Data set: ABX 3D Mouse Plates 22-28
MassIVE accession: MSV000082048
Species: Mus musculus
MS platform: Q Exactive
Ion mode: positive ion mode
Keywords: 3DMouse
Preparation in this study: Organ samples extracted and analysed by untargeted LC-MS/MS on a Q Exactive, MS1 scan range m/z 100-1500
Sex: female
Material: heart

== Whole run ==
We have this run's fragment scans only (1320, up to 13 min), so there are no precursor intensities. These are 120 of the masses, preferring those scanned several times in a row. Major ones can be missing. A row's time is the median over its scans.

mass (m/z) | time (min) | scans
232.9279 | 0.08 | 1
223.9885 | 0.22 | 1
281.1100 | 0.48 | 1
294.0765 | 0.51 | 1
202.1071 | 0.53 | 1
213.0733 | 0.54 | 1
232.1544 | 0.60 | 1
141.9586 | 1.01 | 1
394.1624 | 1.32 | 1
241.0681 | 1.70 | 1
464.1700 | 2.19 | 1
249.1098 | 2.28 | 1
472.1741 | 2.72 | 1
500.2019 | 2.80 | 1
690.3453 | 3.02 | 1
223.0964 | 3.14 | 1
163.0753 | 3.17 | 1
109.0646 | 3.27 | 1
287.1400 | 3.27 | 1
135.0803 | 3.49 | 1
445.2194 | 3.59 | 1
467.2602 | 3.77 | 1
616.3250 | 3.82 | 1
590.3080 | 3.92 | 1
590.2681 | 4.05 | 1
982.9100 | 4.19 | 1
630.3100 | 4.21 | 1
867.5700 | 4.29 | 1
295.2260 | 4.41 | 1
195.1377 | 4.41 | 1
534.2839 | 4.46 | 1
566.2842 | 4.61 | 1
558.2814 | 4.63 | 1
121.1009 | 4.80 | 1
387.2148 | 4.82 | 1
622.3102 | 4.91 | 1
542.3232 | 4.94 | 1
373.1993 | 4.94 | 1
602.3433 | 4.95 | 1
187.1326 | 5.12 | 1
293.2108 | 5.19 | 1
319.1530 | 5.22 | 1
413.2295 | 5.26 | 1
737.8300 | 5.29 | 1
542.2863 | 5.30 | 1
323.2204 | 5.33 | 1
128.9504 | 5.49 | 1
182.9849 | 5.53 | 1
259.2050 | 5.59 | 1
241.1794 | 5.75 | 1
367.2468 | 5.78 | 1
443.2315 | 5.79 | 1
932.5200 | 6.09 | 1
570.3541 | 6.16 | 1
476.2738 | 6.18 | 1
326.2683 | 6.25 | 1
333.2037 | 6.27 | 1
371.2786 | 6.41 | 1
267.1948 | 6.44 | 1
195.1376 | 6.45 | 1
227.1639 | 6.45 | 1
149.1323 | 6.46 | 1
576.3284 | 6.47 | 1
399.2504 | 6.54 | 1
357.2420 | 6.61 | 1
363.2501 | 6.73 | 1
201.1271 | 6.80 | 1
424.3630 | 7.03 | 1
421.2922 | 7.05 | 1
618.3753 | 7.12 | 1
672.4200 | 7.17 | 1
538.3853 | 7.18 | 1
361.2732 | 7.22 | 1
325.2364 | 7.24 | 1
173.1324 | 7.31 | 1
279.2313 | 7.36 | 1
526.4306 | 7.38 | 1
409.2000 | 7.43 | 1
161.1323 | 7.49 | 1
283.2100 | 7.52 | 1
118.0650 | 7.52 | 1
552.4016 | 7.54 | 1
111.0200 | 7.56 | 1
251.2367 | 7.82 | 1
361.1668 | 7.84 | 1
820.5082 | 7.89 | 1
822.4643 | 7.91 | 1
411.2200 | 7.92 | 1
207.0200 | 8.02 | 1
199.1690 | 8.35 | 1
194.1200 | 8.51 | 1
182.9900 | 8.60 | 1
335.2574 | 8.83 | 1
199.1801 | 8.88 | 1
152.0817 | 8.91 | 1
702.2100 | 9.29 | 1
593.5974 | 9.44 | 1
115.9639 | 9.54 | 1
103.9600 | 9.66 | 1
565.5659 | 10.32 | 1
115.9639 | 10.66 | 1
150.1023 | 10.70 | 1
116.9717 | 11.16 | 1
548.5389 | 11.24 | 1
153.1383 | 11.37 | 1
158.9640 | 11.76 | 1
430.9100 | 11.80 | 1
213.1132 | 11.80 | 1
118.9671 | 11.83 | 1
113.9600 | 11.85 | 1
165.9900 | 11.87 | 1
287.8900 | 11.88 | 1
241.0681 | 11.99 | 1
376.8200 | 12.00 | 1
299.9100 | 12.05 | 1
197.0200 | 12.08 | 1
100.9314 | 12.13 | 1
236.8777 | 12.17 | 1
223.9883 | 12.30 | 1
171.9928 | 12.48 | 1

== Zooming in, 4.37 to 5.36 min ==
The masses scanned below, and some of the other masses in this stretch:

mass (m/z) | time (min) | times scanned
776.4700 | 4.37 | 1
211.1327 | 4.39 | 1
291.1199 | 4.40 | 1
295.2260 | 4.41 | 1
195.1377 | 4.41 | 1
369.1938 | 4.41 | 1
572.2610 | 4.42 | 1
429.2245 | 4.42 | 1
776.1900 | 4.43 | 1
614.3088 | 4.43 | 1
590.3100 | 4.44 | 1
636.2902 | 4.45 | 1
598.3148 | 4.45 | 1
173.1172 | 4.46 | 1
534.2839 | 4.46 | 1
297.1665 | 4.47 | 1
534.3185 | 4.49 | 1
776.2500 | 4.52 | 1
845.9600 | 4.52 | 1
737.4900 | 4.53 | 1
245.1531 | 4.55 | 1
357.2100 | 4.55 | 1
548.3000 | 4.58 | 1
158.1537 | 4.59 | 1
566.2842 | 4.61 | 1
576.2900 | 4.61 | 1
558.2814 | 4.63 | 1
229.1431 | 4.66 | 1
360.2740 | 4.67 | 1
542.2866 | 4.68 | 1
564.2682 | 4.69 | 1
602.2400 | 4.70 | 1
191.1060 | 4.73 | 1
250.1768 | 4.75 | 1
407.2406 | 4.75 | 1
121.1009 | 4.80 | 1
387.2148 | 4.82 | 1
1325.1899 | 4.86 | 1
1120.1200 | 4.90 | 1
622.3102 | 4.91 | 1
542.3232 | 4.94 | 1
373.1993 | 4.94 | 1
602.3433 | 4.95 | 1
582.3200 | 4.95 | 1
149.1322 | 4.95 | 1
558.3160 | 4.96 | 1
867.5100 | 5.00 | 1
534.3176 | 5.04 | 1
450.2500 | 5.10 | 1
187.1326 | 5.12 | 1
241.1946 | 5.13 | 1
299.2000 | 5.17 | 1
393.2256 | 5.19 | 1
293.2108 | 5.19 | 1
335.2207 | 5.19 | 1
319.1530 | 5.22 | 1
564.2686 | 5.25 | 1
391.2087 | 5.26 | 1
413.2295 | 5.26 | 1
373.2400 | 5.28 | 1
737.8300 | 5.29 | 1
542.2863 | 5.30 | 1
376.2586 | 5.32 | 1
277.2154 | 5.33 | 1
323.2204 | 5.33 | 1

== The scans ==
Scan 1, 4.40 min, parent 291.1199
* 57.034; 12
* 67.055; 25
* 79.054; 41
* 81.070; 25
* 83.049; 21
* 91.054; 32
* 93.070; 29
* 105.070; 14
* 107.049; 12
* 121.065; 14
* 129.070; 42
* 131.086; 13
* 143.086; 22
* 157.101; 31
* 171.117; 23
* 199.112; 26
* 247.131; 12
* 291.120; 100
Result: Ion C14H20NaO5+, likely [M+Na]+ of C14H20O5; structure open. Estimated probability 0.82.
Annotated peaks: 291.120 C14H20NaO5+ (precursor); 247.131 C13H20NaO3+; 199.112 C14H15O+; 171.117 C13H15+; 157.101 C12H13+; 143.086 C11H11+; 131.086 C10H11+; 129.070 C10H9+; 121.065 C8H9O+; 107.049 C7H7O+; 105.070 C8H9+; 93.070 C7H9+; 91.054 C7H7+; 83.049 C5H7O+; 81.070 C6H9+; 79.054 C6H7+; 67.055 C5H7+; 57.034 C3H5O+

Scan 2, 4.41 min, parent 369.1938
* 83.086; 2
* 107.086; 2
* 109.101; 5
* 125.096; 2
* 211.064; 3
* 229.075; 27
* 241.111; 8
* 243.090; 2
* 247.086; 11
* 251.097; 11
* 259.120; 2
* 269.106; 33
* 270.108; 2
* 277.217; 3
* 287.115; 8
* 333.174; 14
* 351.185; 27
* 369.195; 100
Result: Small ions: 125.096 C8H13O+, 109.101 C8H13+, 107.086 C8H11+, 83.086 C6H11+. No formula scored well. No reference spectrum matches.

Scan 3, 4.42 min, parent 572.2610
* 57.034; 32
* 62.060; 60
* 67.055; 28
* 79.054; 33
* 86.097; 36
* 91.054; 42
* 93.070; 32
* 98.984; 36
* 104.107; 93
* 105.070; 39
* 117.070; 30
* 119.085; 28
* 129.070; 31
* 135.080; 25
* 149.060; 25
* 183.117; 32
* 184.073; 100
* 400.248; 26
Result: Formula candidates: C27H43NO10P+ 0.69; C32H39NNaO7+ 0.19. If C27H43NO10P+: assigned product ions: 400.248 C24H34NO4+, 184.073 C5H15NO4P+, 183.117 C14H15+, 149.060 C9H9O2+, 135.080 C9H11O+, 129.070 C10H9+, 119.085 C9H11+, 117.070 C9H9+, 105.070 C8H9+, 104.107 C5H14NO+, 98.984 H4O4P+, 93.070 C7H9+, 91.054 C7H7+, 86.097 C5H12N+, 79.054 C6H7+, 67.055 C5H7+, 62.060 C2H8NO+, 57.034 C3H5O+. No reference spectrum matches.

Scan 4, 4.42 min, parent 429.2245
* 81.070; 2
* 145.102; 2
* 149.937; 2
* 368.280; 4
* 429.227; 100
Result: Best ion formula, uncertain: C23H34NaO6+. This scan alone may not settle the call.

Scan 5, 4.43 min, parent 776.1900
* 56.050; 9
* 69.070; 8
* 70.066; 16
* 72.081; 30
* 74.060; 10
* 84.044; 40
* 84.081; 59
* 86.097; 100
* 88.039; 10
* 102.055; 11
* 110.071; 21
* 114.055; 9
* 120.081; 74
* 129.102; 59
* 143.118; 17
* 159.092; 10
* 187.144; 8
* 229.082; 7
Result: Small ions: 159.092 C10H11N2+, 143.118 C7H15N2O+, 129.102 C6H13N2O+, 120.081 C8H10N+, 114.055 C5H8NO2+, 110.071 C5H8N3+, 102.055 C4H8NO2+, 88.039 C3H6NO2+, 86.097 C5H12N+, 84.081 C5H10N+, 84.044 C4H6NO+, 74.060 C3H8NO+, 72.081 C4H10N+, 70.066 C4H8N+, 69.070 C5H9+, 56.050 C3H6N+. Commonly read as 120.081 (phenylalanine immonium), 110.071 (histidine immonium), 86.097 (leucine or isoleucine immonium), though other structures fit. No formula scored well. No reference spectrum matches.

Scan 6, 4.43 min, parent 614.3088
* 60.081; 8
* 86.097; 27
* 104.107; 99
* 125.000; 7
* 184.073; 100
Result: Best ion formula, uncertain: C30H49NO10P+. Estimated probability 0.90. Class: Glycerophospholipids.
Annotated peaks: 184.073 C5H15NO4P+; 125.000 C2H6O4P+; 104.107 C5H14NO+; 86.097 C5H12N+; 60.081 C3H10N+

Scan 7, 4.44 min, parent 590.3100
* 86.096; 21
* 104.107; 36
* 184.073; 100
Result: Best ion formula, uncertain: C28H49NO10P+. Estimated probability 0.75.
Annotated peaks: 184.073 C5H15NO4P+; 104.107 C5H14NO+; 86.096 C5H12N+

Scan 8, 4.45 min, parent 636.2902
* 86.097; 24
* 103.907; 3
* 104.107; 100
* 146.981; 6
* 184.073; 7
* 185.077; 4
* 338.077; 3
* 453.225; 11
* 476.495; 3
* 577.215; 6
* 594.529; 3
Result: Best ion formula, uncertain: C30H48NNaO10P+. Estimated probability 0.88. Class: Glycerophospholipids. This ion alone may not settle the call.
Annotated peaks: 577.215 C27H39NaO10P+; 146.981 C2H5NaO4P+; 104.107 C5H14NO+; 86.097 C5H12N+

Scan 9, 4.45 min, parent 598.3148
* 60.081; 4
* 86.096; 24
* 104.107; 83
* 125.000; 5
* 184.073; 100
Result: Small ions: 104.107 C5H14NO+, 86.096 C5H12N+. Commonly read as 104.107 (choline), though other structures fit. No formula scored well. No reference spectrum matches.

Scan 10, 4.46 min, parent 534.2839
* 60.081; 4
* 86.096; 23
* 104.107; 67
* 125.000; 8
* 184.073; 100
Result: Small ions: 104.107 C5H14NO+, 86.096 C5H12N+. Commonly read as 104.107 (choline), though other structures fit. Formula candidates: C25H45NO9P+ 0.09. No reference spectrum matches.

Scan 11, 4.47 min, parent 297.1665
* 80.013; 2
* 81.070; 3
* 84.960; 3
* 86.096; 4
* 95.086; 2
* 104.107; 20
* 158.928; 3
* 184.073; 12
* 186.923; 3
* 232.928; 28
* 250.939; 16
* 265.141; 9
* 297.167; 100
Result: Reads as inorganic or metal-containing ion. This scan alone may not settle the call. Estimated probability 0.78.

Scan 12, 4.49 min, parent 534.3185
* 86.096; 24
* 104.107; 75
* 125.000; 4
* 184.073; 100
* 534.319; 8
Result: Likely the lipid PC 18:2 (C26H48NO8P, [M+H]+). Estimated probability 0.88.
Annotated peaks: 534.319 C26H49NO8P+ (precursor); 184.073 C5H15NO4P+; 125.000 C2H6O4P+; 104.107 C5H14NO+; 86.096 C5H12N+

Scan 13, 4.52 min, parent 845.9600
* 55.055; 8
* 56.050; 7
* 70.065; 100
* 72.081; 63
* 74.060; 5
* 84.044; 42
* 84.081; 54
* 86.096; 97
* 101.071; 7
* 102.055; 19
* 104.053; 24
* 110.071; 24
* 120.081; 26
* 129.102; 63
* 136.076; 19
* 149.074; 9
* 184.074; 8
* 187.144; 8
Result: Small ions: 136.076 C8H10NO+, 129.102 C6H13N2O+, 120.081 C8H10N+, 110.071 C5H8N3+, 102.055 C4H8NO2+, 101.071 C4H9N2O+, 86.096 C5H12N+, 84.081 C5H10N+, 84.044 C4H6NO+, 74.060 C3H8NO+, 72.081 C4H10N+, 70.065 C4H8N+, 56.050 C3H6N+, 55.055 C4H7+. Commonly read as 136.076 (tyrosine immonium), 120.081 (phenylalanine immonium), 110.071 (histidine immonium), though other structures fit. No formula scored well. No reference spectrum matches.

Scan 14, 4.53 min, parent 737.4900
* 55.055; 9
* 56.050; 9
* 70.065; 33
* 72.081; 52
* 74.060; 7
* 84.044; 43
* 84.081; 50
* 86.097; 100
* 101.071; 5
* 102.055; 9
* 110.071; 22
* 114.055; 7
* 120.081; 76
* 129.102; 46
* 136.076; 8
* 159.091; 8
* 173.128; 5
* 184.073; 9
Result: Small ions: 159.091 C10H11N2+, 136.076 C8H10NO+, 129.102 C6H13N2O+, 120.081 C8H10N+, 114.055 C5H8NO2+, 110.071 C5H8N3+, 102.055 C4H8NO2+, 101.071 C4H9N2O+, 86.097 C5H12N+, 84.081 C5H10N+, 84.044 C4H6NO+, 74.060 C3H8NO+, 72.081 C4H10N+, 70.065 C4H8N+, 56.050 C3H6N+, 55.055 C4H7+. Commonly read as 120.081 (phenylalanine immonium), 110.071 (histidine immonium), 84.081 (lysine or pipecolate immonium), though other structures fit. No formula scored well. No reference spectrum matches.

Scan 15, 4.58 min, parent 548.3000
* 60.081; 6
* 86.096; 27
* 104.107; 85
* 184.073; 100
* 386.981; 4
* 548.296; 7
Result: Formula candidates: C33H42NO6+ 0.68. If C33H42NO6+: assigned ions: 104.107 C5H14NO+, 86.096 C5H12N+, 60.081 C3H10N+. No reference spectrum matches.

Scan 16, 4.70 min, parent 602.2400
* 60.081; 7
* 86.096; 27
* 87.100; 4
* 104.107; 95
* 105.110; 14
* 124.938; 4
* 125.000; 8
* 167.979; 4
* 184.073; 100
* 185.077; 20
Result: Small ions: 104.107 C5H14NO+, 86.096 C5H12N+, 60.081 C3H10N+. Commonly read as 104.107 (choline), though other structures fit. No formula scored well. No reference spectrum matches.

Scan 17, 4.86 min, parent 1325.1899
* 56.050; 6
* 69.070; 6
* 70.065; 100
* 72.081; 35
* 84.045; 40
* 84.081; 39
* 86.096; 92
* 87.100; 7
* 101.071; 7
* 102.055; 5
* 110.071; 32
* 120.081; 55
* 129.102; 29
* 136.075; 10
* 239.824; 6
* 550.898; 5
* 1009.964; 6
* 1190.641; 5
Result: Small ions: 136.075 C8H10NO+, 129.102 C6H13N2O+, 120.081 C8H10N+, 110.071 C5H8N3+, 102.055 C4H8NO2+, 101.071 C4H9N2O+, 86.096 C5H12N+, 84.081 C5H10N+, 84.045 C4H6NO+, 72.081 C4H10N+, 70.065 C4H8N+, 69.070 C5H9+, 56.050 C3H6N+. Commonly read as 120.081 (phenylalanine immonium), 110.071 (histidine immonium), 86.096 (leucine or isoleucine immonium), though other structures fit. No formula scored well. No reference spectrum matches.

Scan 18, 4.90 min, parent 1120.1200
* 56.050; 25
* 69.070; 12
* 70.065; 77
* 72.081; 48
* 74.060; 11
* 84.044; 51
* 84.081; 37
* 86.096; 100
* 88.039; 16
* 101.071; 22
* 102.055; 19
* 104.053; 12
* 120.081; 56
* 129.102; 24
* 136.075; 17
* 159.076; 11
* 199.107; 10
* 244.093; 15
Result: Small ions: 159.076 C6H11N2O3+, 136.075 C8H10NO+, 129.102 C6H13N2O+, 120.081 C8H10N+, 102.055 C4H8NO2+, 101.071 C4H9N2O+, 88.039 C3H6NO2+, 86.096 C5H12N+, 84.081 C5H10N+, 84.044 C4H6NO+, 74.060 C3H8NO+, 72.081 C4H10N+, 70.065 C4H8N+, 69.070 C5H9+, 56.050 C3H6N+. Commonly read as 136.075 (tyrosine immonium), 120.081 (phenylalanine immonium), 86.096 (leucine or isoleucine immonium), though other structures fit. No formula scored well. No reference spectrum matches.

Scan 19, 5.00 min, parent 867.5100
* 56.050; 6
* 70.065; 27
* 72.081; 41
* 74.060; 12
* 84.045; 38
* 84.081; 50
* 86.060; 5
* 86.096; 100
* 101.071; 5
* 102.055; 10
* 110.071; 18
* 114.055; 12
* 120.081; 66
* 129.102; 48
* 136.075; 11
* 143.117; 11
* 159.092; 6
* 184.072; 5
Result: Small ions: 159.092 C10H11N2+, 143.117 C7H15N2O+, 136.075 C8H10NO+, 129.102 C6H13N2O+, 120.081 C8H10N+, 114.055 C5H8NO2+, 110.071 C5H8N3+, 102.055 C4H8NO2+, 101.071 C4H9N2O+, 86.096 C5H12N+, 84.081 C5H10N+, 84.045 C4H6NO+, 74.060 C3H8NO+, 72.081 C4H10N+, 70.065 C4H8N+, 56.050 C3H6N+. Commonly read as 120.081 (phenylalanine immonium), 110.071 (histidine immonium), 84.081 (lysine or pipecolate immonium), though other structures fit. No formula scored well. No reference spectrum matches.

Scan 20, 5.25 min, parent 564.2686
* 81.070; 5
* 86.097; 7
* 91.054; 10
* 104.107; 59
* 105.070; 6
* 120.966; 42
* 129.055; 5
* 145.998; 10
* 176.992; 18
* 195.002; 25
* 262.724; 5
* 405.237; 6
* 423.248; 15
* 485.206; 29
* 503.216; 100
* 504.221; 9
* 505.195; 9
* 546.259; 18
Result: A weak lead: LPE 22:6;O, C27H44NO8P, [M+Na]+. Estimated probability 0.55.
Annotated peaks: 546.259 C27H42NNaO7P+; 505.195 C24H35NaO8P+; 503.216 C25H37NaO7P+; 405.237 C18H39NaO6P+; 195.002 C3H9NaO6P+; 176.992 C3H7NaO5P+; 145.998 C2H6NNaO3P+; 129.055 C6H9O3+; 105.070 C8H9+; 104.107 C5H14NO+; 91.054 C7H7+; 86.097 C5H12N+; 81.070 C6H9+

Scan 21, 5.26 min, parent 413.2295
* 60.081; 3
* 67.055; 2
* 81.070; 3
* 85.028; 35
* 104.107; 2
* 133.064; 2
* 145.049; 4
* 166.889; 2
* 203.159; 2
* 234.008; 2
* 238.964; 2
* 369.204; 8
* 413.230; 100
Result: Best ion formula, uncertain: C23H34NaO5+. This scan alone may not settle the call. Estimated probability 0.69.
Annotated peaks: 413.230 C23H34NaO5+ (precursor); 369.204 C21H30NaO4+; 145.049 C6H9O4+; 133.064 C9H9O+; 85.028 C4H5O2+; 81.070 C6H9+; 67.055 C5H7+

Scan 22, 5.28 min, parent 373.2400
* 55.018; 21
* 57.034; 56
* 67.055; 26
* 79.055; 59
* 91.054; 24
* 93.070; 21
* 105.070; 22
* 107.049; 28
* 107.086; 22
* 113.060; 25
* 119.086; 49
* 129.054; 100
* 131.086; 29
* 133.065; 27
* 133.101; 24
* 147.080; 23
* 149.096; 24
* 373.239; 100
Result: Formula candidates: C20H37O4S+ 0.54. If right, neutral C20H36O4S, [M+H]+. If C20H37O4S+: fragments: 149.096 C10H13O+, 147.080 C10H11O+, 133.101 C10H13+, 133.065 C9H9O+, 131.086 C10H11+, 129.054 C6H9O3+, 119.086 C9H11+, 113.060 C6H9O2+, 107.086 C8H11+, 107.049 C7H7O+, 105.070 C8H9+, 93.070 C7H9+, 91.054 C7H7+, 79.055 C6H7+, 67.055 C5H7+, 57.034 C3H5O+, 55.018 C3H3O+. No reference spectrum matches.

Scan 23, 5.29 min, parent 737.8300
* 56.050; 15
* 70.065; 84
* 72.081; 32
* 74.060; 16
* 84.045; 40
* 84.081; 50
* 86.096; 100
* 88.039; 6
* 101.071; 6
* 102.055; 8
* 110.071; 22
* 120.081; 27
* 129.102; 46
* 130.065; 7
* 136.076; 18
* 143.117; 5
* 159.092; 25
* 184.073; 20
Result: Small ions: 159.092 C10H11N2+, 136.076 C8H10NO+, 130.065 C9H8N+, 129.102 C6H13N2O+, 120.081 C8H10N+, 110.071 C5H8N3+, 102.055 C4H8NO2+, 101.071 C4H9N2O+, 88.039 C3H6NO2+, 86.096 C5H12N+, 84.081 C5H10N+, 84.045 C4H6NO+, 74.060 C3H8NO+, 72.081 C4H10N+, 70.065 C4H8N+, 56.050 C3H6N+. Commonly read as 159.092 (tryptophan immonium), 136.076 (tyrosine immonium), 120.081 (phenylalanine immonium), though other structures fit. No formula scored well. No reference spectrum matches.

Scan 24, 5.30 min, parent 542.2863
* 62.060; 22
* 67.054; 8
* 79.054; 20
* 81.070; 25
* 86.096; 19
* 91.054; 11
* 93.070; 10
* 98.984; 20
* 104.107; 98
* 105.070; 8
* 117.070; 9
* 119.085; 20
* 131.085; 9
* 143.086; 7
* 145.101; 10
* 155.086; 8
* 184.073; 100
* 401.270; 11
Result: Appears at about the same time as scan 20, and together they fit one molecule, C27H44NO8P, as [M+Na]+ there and [M+H]+ here. From this scan alone: Small ions: 155.086 C12H11+, 145.101 C11H13+, 143.086 C11H11+, 131.085 C10H11+, 119.085 C9H11+, 117.070 C9H9+, 105.070 C8H9+, 104.107 C5H14NO+, 93.070 C7H9+, 91.054 C7H7+, 86.096 C5H12N+, 81.070 C6H9+, 79.054 C6H7+, 67.054 C5H7+, 62.060 C2H8NO+. Commonly read as 104.107 (choline), though other structures fit. Formula candidates: C27H45NO8P+ 0.41. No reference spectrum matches.

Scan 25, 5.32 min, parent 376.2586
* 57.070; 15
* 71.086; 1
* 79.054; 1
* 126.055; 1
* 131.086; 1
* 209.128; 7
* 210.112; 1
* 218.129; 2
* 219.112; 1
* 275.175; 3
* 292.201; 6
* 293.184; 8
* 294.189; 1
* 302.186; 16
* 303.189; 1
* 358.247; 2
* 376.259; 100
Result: Likely CC(C)(C)C(=O)Nc1cc(NC(=O)C(C)(C)C)cc(NC(=O)C(C)(C)C)c1 (C21H33N3O3, [M+H]+). Estimated probability 0.76. Class: Benzene and substituted derivatives.
Annotated peaks: 376.259 C21H34N3O3+ (precursor); 358.247 C21H32N3O2+; 302.186 C17H24N3O2+; 292.201 C16H26N3O2+ (*Nc1cc(NC(=O)C(C)(C)C)cc(NC(=O)C(C)(C)C)c1); 275.175 C16H23N2O2+ (*c1cc(NC(=O)C(C)(C)C)cc(NC(=O)C(C)(C)C)c1); 219.112 C12H15N2O2+; 218.129 C12H16N3O+; 210.112 C11H16NO3+; 209.128 C11H17N2O2+; 126.055 C6H8NO2+; 57.070 C4H9+ (*C(C)(C)C)
Candidates for C21H33N3O3 [M+H]+, with the chance of each: CC(C)(C)C(=O)Nc1cc(NC(=O)C(C)(C)C)cc(NC(=O)C(C)(C)C)c1 76%; something else 24%

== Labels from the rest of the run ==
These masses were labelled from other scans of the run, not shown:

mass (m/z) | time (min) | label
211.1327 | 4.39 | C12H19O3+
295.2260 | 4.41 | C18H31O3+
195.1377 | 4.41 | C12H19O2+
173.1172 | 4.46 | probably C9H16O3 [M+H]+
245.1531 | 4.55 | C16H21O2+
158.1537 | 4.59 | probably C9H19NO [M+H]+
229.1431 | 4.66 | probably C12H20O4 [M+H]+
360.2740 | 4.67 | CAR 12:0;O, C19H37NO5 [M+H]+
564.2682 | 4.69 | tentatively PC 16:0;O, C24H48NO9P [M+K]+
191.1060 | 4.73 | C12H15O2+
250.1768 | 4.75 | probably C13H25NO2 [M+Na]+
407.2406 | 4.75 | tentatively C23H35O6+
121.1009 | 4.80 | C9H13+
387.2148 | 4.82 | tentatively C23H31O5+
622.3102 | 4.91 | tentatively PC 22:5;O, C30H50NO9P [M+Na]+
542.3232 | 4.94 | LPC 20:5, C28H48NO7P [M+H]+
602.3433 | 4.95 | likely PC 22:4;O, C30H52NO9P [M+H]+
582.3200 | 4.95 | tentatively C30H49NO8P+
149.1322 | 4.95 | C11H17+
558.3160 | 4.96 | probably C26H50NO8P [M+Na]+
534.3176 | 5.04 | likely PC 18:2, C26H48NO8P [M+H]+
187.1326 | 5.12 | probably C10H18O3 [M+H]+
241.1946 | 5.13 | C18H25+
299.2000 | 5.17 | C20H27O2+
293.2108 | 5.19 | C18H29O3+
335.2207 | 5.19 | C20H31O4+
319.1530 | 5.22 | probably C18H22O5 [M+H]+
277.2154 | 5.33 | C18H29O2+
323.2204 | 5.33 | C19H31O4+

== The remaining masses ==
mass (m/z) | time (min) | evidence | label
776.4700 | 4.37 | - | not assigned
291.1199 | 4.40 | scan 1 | probably C14H20O5 [M+Na]+
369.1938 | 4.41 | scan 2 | not assigned
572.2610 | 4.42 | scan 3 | not assigned
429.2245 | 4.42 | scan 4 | tentatively C23H34NaO6+
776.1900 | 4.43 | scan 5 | not assigned
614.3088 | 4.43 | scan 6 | tentatively C30H49NO10P+
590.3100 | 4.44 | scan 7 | tentatively C28H49NO10P+
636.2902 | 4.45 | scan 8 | tentatively C30H48NNaO10P+
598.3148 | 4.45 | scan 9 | not assigned
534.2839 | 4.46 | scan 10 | not assigned
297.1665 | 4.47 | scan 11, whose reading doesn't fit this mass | not assigned
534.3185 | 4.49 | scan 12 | likely PC 18:2, C26H48NO8P [M+H]+
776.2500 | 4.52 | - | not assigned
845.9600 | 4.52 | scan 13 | not assigned
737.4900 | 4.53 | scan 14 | not assigned
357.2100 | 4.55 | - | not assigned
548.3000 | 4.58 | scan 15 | not assigned
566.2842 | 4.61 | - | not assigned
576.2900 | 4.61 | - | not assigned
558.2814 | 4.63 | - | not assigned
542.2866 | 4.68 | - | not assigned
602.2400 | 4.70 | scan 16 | not assigned
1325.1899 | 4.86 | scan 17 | not assigned
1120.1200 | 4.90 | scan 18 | not assigned
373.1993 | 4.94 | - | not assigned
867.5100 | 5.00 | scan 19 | not assigned
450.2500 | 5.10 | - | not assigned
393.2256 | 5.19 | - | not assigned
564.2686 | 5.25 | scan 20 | tentatively LPE 22:6;O, C27H44NO8P [M+Na]+
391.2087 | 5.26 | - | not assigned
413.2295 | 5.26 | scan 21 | tentatively C23H34NaO5+
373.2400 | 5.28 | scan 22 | not assigned
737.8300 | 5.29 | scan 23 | not assigned
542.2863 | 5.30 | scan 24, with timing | probably [M+H]+ of the molecule that gives 564.2686 (tentatively LPE 22:6;O)
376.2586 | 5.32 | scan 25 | likely CC(C)(C)C(=O)Nc1cc(NC(=O)C(C)(C)C)cc(NC(=O)C(C)(C)C)c1, C21H33N3O3 [M+H]+, usually a lab contaminant

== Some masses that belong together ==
- At 5.25 min, 2 masses probably come from one molecule, tentatively LPE 22:6;O (C27H44NO8P): 564.2686 [M+Na]+ and 542.2863 [M+H]+.